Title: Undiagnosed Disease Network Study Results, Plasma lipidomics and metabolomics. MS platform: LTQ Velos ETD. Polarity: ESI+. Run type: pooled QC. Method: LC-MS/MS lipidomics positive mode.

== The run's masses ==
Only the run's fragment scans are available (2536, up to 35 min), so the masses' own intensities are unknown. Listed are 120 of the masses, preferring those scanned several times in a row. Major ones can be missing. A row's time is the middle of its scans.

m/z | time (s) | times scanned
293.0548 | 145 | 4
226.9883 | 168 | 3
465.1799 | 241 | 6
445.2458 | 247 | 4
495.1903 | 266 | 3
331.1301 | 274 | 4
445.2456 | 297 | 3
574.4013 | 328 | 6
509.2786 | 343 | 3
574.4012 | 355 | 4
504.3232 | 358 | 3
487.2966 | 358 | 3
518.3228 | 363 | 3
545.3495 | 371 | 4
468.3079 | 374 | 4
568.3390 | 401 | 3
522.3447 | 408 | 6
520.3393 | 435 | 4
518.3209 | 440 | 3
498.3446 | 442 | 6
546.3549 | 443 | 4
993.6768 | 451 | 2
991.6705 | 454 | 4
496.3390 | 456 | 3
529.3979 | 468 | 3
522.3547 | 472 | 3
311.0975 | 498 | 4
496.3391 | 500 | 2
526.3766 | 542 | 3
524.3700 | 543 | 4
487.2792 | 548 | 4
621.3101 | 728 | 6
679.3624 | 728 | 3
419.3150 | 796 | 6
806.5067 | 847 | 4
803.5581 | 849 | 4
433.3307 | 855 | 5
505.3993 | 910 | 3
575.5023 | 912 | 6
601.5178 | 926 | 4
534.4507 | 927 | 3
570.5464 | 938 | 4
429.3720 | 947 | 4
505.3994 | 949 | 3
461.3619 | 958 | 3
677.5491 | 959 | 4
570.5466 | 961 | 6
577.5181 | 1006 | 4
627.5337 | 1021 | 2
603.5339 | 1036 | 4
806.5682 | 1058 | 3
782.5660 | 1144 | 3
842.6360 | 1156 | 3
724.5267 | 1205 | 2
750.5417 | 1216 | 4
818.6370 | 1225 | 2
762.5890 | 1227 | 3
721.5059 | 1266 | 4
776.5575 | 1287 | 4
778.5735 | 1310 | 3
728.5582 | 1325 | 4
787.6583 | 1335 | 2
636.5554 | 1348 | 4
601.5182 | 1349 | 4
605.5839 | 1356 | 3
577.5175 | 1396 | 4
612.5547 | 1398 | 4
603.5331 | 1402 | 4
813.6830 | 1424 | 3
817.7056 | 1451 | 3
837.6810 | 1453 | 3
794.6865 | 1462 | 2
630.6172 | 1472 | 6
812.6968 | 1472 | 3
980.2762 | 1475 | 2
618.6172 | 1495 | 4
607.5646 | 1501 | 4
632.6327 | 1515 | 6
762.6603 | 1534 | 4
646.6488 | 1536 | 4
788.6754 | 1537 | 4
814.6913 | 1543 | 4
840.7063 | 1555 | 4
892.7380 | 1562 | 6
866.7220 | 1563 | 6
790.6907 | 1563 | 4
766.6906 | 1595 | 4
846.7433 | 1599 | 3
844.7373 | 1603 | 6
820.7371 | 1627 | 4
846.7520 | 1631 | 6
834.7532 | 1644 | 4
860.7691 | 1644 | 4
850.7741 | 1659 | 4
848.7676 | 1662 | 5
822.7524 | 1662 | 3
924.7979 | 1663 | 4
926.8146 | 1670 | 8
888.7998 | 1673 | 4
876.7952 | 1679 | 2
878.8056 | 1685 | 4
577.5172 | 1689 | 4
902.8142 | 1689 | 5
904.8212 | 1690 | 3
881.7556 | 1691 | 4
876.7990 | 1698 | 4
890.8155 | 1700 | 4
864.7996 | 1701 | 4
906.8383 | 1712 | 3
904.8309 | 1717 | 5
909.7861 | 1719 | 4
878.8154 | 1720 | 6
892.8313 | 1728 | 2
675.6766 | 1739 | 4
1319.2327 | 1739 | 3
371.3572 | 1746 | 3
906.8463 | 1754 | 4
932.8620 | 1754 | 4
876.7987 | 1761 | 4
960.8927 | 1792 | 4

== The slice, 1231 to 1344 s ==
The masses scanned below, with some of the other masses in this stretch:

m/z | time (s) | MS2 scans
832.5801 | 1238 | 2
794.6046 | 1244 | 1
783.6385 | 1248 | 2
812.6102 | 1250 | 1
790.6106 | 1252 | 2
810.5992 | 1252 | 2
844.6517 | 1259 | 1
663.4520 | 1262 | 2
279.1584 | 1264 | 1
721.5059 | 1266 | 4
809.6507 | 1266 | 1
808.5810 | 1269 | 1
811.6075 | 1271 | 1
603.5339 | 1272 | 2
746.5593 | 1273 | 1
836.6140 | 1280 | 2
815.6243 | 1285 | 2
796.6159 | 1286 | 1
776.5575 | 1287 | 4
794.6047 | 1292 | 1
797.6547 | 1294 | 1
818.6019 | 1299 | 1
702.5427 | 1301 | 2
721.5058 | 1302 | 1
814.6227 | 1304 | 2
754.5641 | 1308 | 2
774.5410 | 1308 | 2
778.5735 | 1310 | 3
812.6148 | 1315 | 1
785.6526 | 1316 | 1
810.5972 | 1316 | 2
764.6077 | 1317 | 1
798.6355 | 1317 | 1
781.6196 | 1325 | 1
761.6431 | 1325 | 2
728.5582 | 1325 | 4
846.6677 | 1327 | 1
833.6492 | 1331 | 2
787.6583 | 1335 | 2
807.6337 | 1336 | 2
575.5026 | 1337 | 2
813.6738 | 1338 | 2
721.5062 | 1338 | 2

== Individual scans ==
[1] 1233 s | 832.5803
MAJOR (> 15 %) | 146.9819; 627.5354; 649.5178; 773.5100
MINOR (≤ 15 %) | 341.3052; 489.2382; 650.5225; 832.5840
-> Neutral losses: C3H9N to 773.5100. Tentatively the lipid PC 38:4 (C46H84NO8P, [M+Na]+).

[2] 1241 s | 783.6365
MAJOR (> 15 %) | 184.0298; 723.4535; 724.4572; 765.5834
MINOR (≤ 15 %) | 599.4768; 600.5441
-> The ion is C45H88N2O6P+. A better scan would help confirm this.

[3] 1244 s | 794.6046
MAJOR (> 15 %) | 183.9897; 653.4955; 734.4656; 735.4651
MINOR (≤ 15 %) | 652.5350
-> Tentative composition C46H85NO7P+. A better scan would help confirm this. Much of the strong signal is not assigned to this ion.

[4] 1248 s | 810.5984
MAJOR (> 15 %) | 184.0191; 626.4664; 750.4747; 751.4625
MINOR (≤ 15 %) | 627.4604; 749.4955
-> Tentative composition C46H85NO8P+. A better scan would help confirm this. Much of the strong signal is not assigned to this ion.

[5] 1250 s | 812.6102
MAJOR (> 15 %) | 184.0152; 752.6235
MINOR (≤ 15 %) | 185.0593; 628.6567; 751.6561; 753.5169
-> Tentative composition C44H88NNaO8P+. A better scan would help confirm this.

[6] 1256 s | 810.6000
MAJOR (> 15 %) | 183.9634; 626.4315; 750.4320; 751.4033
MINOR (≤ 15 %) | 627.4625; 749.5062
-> Tentative composition C46H85NO8P+. Much of the strong signal is not assigned to this ion.

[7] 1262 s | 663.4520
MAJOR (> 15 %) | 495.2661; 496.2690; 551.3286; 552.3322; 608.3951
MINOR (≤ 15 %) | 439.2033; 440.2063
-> Likely Tris(2,4-di-tert-butylphenyl)phosphate, CC(C)(C)c1ccc(OP(=O)(Oc2ccc(C(C)(C)C)cc2C(C)(C)C)Oc2ccc(C(C)(C)C)cc2C(C)(C)C)c(C(C)(C)C)c1 (C42H63O4P, [M+H]+).

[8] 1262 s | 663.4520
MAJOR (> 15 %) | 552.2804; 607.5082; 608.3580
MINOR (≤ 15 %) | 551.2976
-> The ion is C42H64O4P+. A better scan would help confirm this. Much of the strong signal is not assigned to this ion.

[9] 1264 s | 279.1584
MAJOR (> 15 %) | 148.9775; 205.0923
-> Tentative composition C16H23O4+. Much of the strong signal is not assigned to this ion.

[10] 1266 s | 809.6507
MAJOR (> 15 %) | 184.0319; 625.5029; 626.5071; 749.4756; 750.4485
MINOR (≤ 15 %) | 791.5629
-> Tentative composition C47H90N2O6P+. A better scan would help confirm this. Much of the strong signal is not assigned to this ion.

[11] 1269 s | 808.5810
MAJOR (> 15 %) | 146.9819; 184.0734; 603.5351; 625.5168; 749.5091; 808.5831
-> Neutral losses: C3H9N to 749.5091. Tentative composition C44H84NNaO8P+. Class: Glycerophospholipids.

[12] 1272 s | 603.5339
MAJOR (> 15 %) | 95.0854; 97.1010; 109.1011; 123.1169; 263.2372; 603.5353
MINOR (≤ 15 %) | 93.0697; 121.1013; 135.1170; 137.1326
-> The ion is C39H71O4+. Class: Glycerolipids.

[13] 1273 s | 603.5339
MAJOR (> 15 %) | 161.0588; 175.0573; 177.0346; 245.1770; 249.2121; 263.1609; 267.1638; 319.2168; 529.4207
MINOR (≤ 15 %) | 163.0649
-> The ion is C39H71O4+. A better scan would help confirm this. Much of the strong signal is not assigned to this ion.

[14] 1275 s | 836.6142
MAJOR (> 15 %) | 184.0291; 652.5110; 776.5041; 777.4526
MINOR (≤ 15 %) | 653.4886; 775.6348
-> Tentative composition C48H87NO8P+. Much of the strong signal is not assigned to this ion.

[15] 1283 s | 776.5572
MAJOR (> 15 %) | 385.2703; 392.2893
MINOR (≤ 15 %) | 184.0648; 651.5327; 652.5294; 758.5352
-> The ion is C45H79NO7P+.

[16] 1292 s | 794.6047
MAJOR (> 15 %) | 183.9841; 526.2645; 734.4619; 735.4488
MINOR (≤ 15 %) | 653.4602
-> Tentative composition C46H85NO7P+. A better scan would help confirm this. Much of the strong signal is not assigned to this ion.

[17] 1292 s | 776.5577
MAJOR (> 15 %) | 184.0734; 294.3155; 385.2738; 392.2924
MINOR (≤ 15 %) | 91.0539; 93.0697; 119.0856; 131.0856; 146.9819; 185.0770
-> The ion is C45H79NO7P+. Class: Glycerophospholipids.

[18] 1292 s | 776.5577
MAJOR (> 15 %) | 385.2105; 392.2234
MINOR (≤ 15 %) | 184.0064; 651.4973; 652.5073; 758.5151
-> The ion is C45H79NO7P+. Class: Glycerophospholipids. A better scan would help confirm this.

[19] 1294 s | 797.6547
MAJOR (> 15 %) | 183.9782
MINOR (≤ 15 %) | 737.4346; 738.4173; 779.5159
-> Tentative composition C46H90N2O6P+. A better scan would help confirm this.

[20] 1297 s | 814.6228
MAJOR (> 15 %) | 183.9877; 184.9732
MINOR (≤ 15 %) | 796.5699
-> Tentative composition C46H87NO8P+. What was isolated is the M+2 isotope of that ion.

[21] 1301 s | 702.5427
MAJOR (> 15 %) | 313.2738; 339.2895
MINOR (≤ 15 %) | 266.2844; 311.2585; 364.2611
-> Ion C39H77NO7P+, likely [M+H]+ of C39H76NO7P; structure open. Class: Glycerophospholipids.

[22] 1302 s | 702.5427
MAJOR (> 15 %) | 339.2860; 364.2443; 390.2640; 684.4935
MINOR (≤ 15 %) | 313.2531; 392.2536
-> The ion is C39H77NO7P+. A better scan would help confirm this.

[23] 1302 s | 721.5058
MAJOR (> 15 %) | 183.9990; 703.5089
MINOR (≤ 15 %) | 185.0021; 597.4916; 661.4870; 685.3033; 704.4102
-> Neutral losses: C2H4O2 to 661.4870. Tentative composition C38H73O12+. A better scan would help confirm this.

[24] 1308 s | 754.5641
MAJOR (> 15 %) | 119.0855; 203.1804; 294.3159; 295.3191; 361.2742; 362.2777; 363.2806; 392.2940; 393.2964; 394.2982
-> Low-mass fragments fit 119.0855 C9H11+.

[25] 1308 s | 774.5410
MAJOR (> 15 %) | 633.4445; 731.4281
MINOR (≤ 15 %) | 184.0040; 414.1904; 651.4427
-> Tentative composition C43H78NNaO7P+. A better scan would help confirm this. Much of the strong signal is not assigned to this ion.

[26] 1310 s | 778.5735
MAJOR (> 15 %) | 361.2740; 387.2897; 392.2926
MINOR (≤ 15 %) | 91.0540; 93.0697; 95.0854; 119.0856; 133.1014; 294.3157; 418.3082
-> The ion is C45H81NO7P+. Class: Glycerophospholipids.

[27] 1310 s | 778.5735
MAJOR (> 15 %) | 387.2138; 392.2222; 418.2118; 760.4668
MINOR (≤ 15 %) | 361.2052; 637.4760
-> Tentative composition C45H81NO7P+.

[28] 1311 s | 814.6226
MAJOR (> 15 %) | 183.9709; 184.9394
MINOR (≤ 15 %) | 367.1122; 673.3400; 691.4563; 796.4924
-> Tentative composition C46H87NO8P+. What was isolated is the M+2 isotope of that ion.

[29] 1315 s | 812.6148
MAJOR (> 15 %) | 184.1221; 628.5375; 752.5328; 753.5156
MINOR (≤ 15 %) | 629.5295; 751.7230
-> Tentative composition C46H87NO8P+.

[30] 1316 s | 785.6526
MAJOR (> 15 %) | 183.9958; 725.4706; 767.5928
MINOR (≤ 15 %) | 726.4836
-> The ion is C45H90N2O6P+. A better scan would help confirm this.

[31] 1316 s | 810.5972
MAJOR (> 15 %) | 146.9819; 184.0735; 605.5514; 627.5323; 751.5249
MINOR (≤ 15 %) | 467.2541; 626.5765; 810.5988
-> Neutral losses: C3H9N to 751.5249. The ion is C44H86NNaO8P+. A better scan would help confirm this.

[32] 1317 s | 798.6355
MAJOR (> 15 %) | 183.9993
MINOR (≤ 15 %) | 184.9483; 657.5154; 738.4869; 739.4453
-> Tentative composition C46H89NO7P+. A better scan would help confirm this.

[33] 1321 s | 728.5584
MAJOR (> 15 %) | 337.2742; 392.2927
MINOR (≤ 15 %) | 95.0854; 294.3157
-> The ion is C41H79NO7P+. Class: Glycerophospholipids.

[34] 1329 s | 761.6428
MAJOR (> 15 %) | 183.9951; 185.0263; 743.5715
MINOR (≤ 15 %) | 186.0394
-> Tentative composition C43H88N2O6P+. What was isolated is the M+2 isotope of that ion.

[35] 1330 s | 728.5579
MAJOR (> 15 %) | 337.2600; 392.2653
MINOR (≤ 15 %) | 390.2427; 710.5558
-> The ion is C41H79NO7P+. A better scan would help confirm this.

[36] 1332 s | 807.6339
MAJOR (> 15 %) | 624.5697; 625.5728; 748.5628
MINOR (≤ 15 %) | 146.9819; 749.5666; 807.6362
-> Neutral losses: C3H9N to 748.5628. Tentatively the lipid SM 40:2;O2 (C45H89N2O6P, [M+Na]+).

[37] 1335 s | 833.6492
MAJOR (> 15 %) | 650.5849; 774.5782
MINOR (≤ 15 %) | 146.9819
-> Neutral losses: C3H9N to 774.5782. Likely the lipid SM 42:3;O2 (C47H91N2O6P, [M+Na]+).

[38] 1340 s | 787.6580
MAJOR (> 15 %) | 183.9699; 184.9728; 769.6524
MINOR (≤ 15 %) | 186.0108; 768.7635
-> Tentative composition C45H90N2O6P+. What was isolated is the M+2 isotope of that ion.

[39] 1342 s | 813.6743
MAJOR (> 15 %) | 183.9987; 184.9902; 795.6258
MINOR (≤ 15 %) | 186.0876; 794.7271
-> Tentative composition C47H92N2O6P+. What was isolated is the M+2 isotope of that ion.

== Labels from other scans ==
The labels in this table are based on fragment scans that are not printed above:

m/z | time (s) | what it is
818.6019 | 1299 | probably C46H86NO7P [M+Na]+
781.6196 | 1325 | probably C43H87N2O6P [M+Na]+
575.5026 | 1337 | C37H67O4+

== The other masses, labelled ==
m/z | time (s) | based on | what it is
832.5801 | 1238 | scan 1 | tentatively PC 38:4, C46H84NO8P [M+Na]+
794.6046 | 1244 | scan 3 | tentatively C46H85NO7P+ (the spectrum may be mixed)
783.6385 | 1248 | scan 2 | probably C45H88N2O6P+
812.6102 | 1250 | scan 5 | tentatively C44H88NNaO8P+
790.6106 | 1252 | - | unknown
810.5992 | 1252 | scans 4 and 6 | tentatively C46H85NO8P+ (the spectrum may be mixed)
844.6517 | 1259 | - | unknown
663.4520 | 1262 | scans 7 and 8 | likely Tris(2,4-di-tert-butylphenyl)phosphate, C42H63O4P [M+H]+, usually a lab contaminant
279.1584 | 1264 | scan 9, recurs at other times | tentatively C16H23O4+ (the spectrum may be mixed) (perhaps background, or a peak's tail)
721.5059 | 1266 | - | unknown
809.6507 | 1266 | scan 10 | tentatively C47H90N2O6P+ (the spectrum may be mixed)
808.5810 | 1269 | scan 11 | tentatively C44H84NNaO8P+
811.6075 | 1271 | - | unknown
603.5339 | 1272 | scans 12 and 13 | C39H71O4+
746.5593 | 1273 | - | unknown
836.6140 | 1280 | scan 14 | tentatively C48H87NO8P+ (the spectrum may be mixed)
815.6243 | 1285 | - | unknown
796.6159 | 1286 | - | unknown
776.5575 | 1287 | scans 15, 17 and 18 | probably C45H79NO7P+
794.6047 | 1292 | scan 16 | tentatively C46H85NO7P+ (the spectrum may be mixed)
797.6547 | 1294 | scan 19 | tentatively C46H90N2O6P+
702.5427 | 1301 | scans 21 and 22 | probably C39H76NO7P [M+H]+
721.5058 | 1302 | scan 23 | tentatively C38H73O12+
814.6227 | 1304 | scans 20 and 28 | perhaps an isotope peak of C46H87NO8P+
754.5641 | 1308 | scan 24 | unknown
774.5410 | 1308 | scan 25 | tentatively C43H78NNaO7P+ (the spectrum may be mixed)
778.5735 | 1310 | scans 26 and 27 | C45H81NO7P+
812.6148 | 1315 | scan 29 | tentatively C46H87NO8P+
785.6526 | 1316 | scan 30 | probably C45H90N2O6P+
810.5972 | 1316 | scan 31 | probably C44H86NNaO8P+
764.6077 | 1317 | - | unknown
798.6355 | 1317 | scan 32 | tentatively C46H89NO7P+
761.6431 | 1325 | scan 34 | perhaps an isotope peak of C43H88N2O6P+
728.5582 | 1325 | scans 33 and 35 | C41H79NO7P+
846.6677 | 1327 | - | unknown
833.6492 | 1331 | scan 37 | likely SM 42:3;O2, C47H91N2O6P [M+Na]+
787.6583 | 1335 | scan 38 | perhaps an isotope peak of C45H90N2O6P+
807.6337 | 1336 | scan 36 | tentatively SM 40:2;O2, C45H89N2O6P [M+Na]+
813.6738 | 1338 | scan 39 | perhaps an isotope peak of C47H92N2O6P+
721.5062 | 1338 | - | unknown